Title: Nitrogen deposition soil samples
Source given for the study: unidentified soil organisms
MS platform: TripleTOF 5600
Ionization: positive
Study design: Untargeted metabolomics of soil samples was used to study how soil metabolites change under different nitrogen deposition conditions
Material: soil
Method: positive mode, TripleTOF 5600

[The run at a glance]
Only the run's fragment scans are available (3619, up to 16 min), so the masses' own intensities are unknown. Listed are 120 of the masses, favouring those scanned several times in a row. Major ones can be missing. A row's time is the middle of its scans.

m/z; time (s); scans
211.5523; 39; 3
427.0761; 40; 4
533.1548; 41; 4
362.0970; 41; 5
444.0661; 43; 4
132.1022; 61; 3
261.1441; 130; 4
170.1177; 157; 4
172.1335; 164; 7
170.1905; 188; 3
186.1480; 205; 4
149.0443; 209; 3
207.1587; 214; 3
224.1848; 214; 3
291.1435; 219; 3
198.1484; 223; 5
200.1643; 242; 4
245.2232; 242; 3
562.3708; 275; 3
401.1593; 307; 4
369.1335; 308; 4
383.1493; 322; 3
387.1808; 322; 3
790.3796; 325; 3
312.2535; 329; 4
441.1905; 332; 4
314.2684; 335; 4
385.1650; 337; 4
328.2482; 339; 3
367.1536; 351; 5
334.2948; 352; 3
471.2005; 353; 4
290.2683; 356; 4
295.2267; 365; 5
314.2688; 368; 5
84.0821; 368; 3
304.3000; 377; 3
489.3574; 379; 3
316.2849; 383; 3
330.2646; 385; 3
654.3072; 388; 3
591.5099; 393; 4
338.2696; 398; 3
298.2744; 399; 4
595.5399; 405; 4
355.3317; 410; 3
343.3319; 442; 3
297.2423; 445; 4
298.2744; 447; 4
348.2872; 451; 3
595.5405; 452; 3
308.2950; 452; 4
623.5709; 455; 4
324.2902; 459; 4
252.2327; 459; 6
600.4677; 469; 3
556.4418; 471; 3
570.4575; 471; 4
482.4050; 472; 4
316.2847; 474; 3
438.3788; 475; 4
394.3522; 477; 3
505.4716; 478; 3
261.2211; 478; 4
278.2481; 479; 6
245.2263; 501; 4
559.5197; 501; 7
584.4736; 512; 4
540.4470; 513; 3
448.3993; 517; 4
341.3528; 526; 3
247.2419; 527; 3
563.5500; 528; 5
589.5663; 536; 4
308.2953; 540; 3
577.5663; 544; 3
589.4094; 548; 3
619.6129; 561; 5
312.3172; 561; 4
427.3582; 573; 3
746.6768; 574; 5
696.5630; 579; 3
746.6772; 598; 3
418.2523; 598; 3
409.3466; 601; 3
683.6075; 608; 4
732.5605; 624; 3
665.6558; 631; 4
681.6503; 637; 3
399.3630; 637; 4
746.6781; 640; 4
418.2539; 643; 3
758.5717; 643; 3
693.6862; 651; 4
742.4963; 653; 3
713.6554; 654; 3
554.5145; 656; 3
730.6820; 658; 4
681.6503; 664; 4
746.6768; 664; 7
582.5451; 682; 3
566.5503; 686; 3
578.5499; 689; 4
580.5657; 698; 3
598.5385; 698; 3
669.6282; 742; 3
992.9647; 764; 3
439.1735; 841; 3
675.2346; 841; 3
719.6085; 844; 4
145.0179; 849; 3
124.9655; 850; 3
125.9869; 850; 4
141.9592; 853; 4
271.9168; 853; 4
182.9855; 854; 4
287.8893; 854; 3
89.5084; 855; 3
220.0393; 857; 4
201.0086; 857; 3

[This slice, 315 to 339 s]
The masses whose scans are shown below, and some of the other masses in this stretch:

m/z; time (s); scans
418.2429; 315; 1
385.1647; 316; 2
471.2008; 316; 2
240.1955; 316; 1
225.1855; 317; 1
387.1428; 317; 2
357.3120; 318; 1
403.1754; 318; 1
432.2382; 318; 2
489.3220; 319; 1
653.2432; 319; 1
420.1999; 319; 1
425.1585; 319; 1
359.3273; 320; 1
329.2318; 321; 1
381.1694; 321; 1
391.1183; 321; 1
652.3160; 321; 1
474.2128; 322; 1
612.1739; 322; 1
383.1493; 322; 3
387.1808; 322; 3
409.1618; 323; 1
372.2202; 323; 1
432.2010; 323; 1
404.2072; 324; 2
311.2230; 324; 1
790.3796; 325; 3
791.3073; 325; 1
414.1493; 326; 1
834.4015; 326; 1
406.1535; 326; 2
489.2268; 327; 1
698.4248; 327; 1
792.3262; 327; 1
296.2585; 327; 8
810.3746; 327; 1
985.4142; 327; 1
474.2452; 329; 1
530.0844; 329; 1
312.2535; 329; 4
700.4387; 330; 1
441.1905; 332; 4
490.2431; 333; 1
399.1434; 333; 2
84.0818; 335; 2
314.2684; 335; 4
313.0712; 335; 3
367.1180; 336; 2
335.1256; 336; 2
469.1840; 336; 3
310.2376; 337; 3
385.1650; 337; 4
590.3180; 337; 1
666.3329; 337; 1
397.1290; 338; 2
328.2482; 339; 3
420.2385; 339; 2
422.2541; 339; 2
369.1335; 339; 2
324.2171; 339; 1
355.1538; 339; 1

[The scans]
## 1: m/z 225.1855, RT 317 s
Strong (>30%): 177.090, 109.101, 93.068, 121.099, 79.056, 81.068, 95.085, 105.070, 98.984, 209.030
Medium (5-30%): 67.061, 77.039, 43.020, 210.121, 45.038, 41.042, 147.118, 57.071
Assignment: Ion formula C14H25O2+; adduct and structure open.

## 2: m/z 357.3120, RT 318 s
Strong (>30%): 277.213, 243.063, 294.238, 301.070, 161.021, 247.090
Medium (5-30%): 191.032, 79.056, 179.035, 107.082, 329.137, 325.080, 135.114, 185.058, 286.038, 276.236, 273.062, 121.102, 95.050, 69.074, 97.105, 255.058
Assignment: Fragments with one fitting formula: 121.102 C9H13+.

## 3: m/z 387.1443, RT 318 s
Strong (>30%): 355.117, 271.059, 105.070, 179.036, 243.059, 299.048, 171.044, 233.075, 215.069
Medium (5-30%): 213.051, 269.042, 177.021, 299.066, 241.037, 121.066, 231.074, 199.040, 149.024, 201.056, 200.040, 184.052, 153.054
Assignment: Ion formula probably C21H23O7+. Another ion of the same compound would help confirm this.

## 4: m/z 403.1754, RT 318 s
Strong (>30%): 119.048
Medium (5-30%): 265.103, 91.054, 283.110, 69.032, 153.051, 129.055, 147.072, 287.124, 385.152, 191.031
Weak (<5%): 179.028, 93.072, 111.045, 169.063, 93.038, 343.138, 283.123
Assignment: Ion formula probably C22H27O7+. Another ion of the same compound would help confirm this.
Assigned peaks: 91.054 C7H7+ | 119.048 C8H7O+ | 129.055 C6H9O3+

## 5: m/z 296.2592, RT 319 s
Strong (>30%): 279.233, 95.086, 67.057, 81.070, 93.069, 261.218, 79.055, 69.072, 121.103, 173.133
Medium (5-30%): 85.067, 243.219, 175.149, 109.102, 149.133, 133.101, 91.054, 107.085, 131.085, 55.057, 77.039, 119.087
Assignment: Ion formula C18H34NO2+; adduct and structure open.
Assigned peaks: 77.039 C6H5+ | 79.055 C6H7+ | 81.070 C6H9+ | 91.054 C7H7+ | 93.069 C7H9+ | 95.086 C7H11+ | 107.085 C8H11+ | 109.102 C8H13+ | 119.087 C9H11+ | 131.085 C10H11+ | 133.101 C10H13+ | 149.133 C11H17+ | 279.233 C18H31O2+ (NH3 lost)

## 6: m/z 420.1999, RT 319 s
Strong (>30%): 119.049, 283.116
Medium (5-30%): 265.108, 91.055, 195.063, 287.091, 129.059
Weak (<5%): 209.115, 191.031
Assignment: Ion C22H30NO7+, likely [M+NH4]+ of C22H26O7; structure open.
Assigned peaks: 91.055 C7H7+ | 119.049 C8H7O+ | 265.108 C14H17O5+ | 283.116 C14H19O6+ | 287.091 C16H15O5+

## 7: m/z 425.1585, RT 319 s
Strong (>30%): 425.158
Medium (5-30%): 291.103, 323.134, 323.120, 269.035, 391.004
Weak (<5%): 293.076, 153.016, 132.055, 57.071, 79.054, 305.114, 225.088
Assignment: Appears at about the same time as scan 6, and the two masses fit one molecule, C22H26O7, as [M+NH4]+ there and [M+Na]+ here. So this ion is probably C22H26NaO7+.

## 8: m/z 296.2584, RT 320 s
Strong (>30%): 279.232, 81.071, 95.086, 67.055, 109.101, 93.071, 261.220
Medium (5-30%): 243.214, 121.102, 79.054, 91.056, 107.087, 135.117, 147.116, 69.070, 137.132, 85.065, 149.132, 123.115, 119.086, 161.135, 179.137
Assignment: Ion formula C18H34NO2+; adduct and structure open.
Assigned peaks: 67.055 C5H7+ | 69.070 C5H9+ | 79.054 C6H7+ | 81.071 C6H9+ | 85.065 C5H9O+ | 93.071 C7H9+ | 95.086 C7H11+ | 107.087 C8H11+ | 109.101 C8H13+ | 119.086 C9H11+ | 121.102 C9H13+ | 135.117 C10H15+ | 137.132 C10H17+ | 147.116 C11H15+ | 149.132 C11H17+ | 279.232 C18H31O2+ (NH3 lost)

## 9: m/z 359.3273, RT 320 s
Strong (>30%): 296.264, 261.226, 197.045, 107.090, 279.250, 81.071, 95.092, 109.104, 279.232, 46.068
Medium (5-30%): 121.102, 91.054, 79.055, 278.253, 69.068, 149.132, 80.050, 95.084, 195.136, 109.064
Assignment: Fragments with one fitting formula: 149.132 C11H17+, 121.102 C9H13+, 91.054 C7H7+, 81.071 C6H9+, 80.050 C5H6N+, 79.055 C6H7+.

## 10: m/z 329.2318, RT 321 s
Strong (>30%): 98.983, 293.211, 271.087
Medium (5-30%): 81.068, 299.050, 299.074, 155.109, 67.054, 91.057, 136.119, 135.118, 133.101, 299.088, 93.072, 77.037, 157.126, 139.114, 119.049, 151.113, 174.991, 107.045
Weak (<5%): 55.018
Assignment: Ion formula probably C18H33O5+. Another ion of the same compound would help confirm this. Much of the strong signal is not assigned to this ion.

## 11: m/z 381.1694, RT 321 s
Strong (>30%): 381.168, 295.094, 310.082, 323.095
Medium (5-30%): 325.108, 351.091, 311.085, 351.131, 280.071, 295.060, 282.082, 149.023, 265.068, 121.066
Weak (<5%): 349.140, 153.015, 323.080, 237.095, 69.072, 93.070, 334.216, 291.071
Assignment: Mass differences fit C4H8 to 325.108. Fragments with one fitting formula: 121.066 C8H9O+.

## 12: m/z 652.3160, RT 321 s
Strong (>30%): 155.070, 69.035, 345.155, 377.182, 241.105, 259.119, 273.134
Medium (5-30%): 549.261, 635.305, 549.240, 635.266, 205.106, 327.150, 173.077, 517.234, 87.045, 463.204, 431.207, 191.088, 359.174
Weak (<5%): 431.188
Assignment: Ion formula probably C29H50NO15+. Likely class: Carboxylic acids and derivatives. This scan alone may not settle the call.
Assigned peaks: 87.045 C4H7O2+ | 155.070 C8H11O3+ | 259.119 C12H19O6+ | 273.134 C13H21O6+ | 345.155 C16H25O8+ | 377.182 C17H29O9+ | 463.204 C17H35O14+ | 549.240 C24H39NO13+•

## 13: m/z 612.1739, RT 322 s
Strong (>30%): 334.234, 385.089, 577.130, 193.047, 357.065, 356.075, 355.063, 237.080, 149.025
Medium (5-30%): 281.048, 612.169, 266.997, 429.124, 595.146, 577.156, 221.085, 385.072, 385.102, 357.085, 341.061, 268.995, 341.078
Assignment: Ion formula probably C30H30NO13+. This scan alone may not settle the call.
Assigned peaks: 221.085 C15H11NO+• | 237.080 C15H11NO2+• | 266.997 C7H7O11+ | 341.061 C10H15NO12+• | 356.075 C15H16O10+• | 357.065 C11H17O13+ | 357.085 C18H15NO7+• | 385.072 C23H13O6+ | 385.102 C16H19NO10+• | 577.156 C30H27NO11+• | 595.146 C30H27O13+ (NH3 lost) | 612.169 precursor

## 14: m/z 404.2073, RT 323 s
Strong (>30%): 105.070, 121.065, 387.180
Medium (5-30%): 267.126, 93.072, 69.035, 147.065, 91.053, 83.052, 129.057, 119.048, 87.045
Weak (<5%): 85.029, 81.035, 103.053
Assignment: Ion C22H30NO6+, likely [M+NH4]+ of C22H26O6; structure open.
Assigned peaks: 87.045 C4H7O2+ | 105.070 C8H9+ | 121.065 C8H9O+ | 147.065 C6H11O4+ | 267.126 C17H17NO2+• | 387.180 C22H27O6+ (NH3 lost)
Structure candidates for C22H26O6 [M+NH4]+, most likely first: 47% Cc1ccc(C2OC3COC(c4ccc(C)cc4)OC3C(C(O)CO)O2)cc1 | 6% Cc1cccc(C2OC3COC(c4cccc(C)c4)OC3C(C(O)CO)O2)c1 | 5% Cc1ccccc1C1OC2COC(c3ccccc3C)OC2C(C(O)CO)O1 | 4% Cc1ccc(C2OCC(C3OC(c4ccc(C)cc4)OC3C(O)CO)O2)cc1 | 38% none of these

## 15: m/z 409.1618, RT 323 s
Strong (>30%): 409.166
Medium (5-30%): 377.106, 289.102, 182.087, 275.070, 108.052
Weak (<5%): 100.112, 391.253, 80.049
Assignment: Appears at about the same time as scan 14, and the two masses fit one molecule, C22H26O6, as [M+NH4]+ there and [M+Na]+ here. Going by this scan only: Fragments with one fitting formula: 100.112 C6H14N+, 80.049 C5H6N+.

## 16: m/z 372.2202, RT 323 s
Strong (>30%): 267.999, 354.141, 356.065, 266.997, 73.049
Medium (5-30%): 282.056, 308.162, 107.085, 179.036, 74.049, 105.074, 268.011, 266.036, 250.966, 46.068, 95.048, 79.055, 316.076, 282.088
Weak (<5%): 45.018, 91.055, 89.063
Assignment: Fragments with one fitting formula: 107.085 C8H11+, 79.055 C6H7+.

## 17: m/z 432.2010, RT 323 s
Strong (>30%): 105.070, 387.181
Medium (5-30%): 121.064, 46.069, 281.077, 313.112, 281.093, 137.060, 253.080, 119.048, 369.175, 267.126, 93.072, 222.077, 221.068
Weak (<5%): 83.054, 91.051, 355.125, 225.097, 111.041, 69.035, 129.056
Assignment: Mass differences fit CH3NO to 387.181. Fragments with one fitting formula: 105.070 C8H9+.

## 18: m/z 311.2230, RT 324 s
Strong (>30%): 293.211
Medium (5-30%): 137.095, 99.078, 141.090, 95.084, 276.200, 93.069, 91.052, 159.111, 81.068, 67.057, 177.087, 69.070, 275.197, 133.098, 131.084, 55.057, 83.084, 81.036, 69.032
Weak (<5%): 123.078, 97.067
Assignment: Ion C18H31O4+, likely [M+H]+ of C18H30O4; structure open.
Assigned peaks: 69.070 C5H9+ | 93.069 C7H9+ | 137.095 C9H13O+ | 141.090 C8H13O2+ | 293.211 C18H29O3+ (H2O lost)

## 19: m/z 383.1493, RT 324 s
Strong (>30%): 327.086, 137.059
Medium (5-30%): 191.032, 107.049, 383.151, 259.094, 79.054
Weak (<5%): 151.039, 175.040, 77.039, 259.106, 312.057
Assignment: Ion C22H23O6+, likely [M+H]+ of C22H22O6; structure open.
Assigned peaks: 77.039 C6H5+ | 79.054 C6H7+ | 107.049 C7H7O+ | 137.059 C8H9O2+ | 151.039 C8H7O3+ | 175.040 C10H7O3+ | 327.086 C18H15O6+ (C4H8 lost) | 383.151 precursor

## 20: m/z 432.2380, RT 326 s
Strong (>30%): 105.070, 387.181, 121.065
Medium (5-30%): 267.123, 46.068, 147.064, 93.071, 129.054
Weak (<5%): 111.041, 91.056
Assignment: Ion formula probably C24H34NO6+.
Assigned peaks: 93.071 C7H9+ | 105.070 C8H9+ | 121.065 C8H9O+ | 129.054 C6H9O3+ | 267.123 C14H19O5+ | 387.181 C22H27O6+ (C2H7N lost)

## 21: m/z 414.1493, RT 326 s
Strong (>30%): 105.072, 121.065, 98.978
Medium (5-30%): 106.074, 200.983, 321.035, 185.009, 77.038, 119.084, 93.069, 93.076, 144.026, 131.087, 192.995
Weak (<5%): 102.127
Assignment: Fragments with one fitting formula: 131.087 C10H11+, 77.038 C6H5+.

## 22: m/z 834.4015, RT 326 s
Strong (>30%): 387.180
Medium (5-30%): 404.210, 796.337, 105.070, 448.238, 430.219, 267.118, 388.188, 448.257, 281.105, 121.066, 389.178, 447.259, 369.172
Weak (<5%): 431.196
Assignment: Fragments with one fitting formula: 121.066 C8H9O+, 105.070 C8H9+.

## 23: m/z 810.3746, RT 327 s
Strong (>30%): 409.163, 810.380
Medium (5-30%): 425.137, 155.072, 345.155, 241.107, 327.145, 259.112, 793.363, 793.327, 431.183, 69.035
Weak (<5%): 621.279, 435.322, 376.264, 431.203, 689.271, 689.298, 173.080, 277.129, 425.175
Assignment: Tentatively CC(O)CC(=O)OC(C)CC(=O)OC(C)CC(=O)OC(C)CC(=O)OC(C)CC(=O)OC(C)CC(=O)OC(C)CC(=O)OC(C)CC(=O)OC(C)CC(=O)O (C36H56O19, [M+NH4]+). This scan alone may not settle the call.
Assigned peaks: 241.107 C12H17O5+ | 259.112 C19H15O+ | 327.145 C16H23O7+ | 345.155 C16H25O8+ | 376.264 C26H34NO+ | 409.163 C24H25O6+ | 425.137 C27H21O5+ | 431.183 C34H23+ | 431.203 C31H27O2+ | 621.279 C28H45O15+ | 689.298 C32H49O16+ | 810.380 precursor
Structure candidates for C36H56O19 [M+NH4]+, most likely first: 70% CC(O)CC(=O)OC(C)CC(=O)OC(C)CC(=O)OC(C)CC(=O)OC(C)CC(=O)OC(C)CC(=O)OC(C)CC(=O)OC(C)CC(=O)OC(C)CC(=O)O | 30% none of these

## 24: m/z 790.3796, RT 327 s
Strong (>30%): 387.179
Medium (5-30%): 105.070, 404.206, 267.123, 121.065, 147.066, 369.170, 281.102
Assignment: Elutes with scan 14, and the two masses fit one molecule, C22H26O6, as [M+NH4]+ there and [2M+NH4]+ here. The ion is then C44H56NO12+.
Assigned peaks: 105.070 C8H9+ | 121.065 C8H9O+ | 147.066 C6H11O4+ | 267.123 C14H19O5+ | 281.102 C14H17O6+ | 369.170 C22H25O5+ | 387.179 C22H27O6+ | 404.206 C22H30NO6+

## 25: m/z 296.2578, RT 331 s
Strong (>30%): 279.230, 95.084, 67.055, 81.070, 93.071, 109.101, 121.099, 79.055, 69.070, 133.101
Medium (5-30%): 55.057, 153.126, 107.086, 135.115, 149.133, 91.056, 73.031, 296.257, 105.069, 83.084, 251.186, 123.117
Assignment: Ion formula C18H34NO2+; adduct and structure open. This scan alone may not settle the call.

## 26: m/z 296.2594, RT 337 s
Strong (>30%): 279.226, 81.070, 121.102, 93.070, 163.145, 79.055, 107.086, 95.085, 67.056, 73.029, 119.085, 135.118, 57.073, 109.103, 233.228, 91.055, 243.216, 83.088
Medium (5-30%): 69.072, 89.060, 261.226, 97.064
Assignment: Ion formula probably C18H34NO2+.
Assigned peaks: 73.029 C3H5O2+ | 79.055 C6H7+ | 81.070 C6H9+ | 91.055 C7H7+ | 93.070 C7H9+ | 95.085 C7H11+ | 107.086 C8H11+ | 119.085 C9H11+ | 121.102 C9H13+ | 233.228 C17H29+ (CH5NO2 lost)

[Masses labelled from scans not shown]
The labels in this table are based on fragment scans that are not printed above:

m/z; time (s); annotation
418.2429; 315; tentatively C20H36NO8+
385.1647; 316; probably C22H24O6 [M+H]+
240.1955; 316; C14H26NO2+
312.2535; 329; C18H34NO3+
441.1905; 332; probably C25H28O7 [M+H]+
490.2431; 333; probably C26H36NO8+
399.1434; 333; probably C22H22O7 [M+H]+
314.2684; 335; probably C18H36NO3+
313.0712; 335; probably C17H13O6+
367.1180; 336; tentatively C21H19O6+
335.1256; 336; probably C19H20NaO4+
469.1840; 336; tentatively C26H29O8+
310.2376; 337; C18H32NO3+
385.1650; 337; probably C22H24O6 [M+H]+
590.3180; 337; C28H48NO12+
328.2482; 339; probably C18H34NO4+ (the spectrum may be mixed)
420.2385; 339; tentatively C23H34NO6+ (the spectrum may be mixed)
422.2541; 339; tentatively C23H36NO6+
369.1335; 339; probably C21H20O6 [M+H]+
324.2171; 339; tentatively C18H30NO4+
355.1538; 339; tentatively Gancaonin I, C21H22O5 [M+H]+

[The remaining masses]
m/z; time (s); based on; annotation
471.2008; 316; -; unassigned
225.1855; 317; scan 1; probably C14H25O2+
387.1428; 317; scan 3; tentatively C21H23O7+
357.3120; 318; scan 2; unassigned
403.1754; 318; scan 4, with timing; probably [M+H]+ of the molecule that gives 420.1999 (C22H26O7)
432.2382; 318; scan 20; tentatively C24H34NO6+
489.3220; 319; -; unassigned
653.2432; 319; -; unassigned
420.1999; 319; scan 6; probably C22H26O7 [M+NH4]+
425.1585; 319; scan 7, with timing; probably [M+Na]+ of the molecule that gives 420.1999 (C22H26O7)
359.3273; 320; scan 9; unassigned
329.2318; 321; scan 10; tentatively C18H33O5+ (the spectrum may be mixed)
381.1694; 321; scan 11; unassigned
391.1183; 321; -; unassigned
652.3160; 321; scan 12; tentatively C29H50NO15+
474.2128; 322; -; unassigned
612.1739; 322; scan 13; tentatively C30H30NO13+
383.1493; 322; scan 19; probably C22H22O6 [M+H]+
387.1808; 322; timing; probably [M+H]+ of the molecule that gives 404.2072 (C22H26O6)
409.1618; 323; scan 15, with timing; probably [M+Na]+ of the molecule that gives 404.2072 (C22H26O6)
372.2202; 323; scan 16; unassigned
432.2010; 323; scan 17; unassigned
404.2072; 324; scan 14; probably C22H26O6 [M+NH4]+
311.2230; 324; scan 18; probably C18H30O4 [M+H]+
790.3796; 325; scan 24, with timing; probably [2M+NH4]+ of the molecule that gives 404.2072 (C22H26O6)
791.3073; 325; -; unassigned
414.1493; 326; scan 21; unassigned
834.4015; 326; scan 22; unassigned
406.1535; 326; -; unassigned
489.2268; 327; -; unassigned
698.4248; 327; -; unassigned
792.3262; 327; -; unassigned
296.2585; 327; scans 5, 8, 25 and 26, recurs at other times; C18H34NO2+ (perhaps background, or a peak's tail)
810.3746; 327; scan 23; tentatively CC(O)CC(=O)OC(C)CC(=O)OC(C)CC(=O)OC(C)CC(=O)OC(C)CC(=O)OC(C)CC(=O)OC(C)CC(=O)OC(C)CC(=O)OC(C)CC(=O)O, C36H56O19 [M+NH4]+, usually a lab contaminant
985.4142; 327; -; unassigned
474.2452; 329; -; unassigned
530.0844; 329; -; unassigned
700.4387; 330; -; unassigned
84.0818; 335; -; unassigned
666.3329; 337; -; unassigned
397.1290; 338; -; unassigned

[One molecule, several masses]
- At 319 s, 3 masses probably come from one molecule, C22H26O7: 420.1999 [M+NH4]+, 403.1754 [M+H]+ and 425.1585 [M+Na]+.
- At 324 s, 4 masses probably come from one molecule, C22H26O6: 404.2072 [M+NH4]+, 387.1808 [M+H]+, 409.1618 [M+Na]+ and 790.3796 [2M+NH4]+.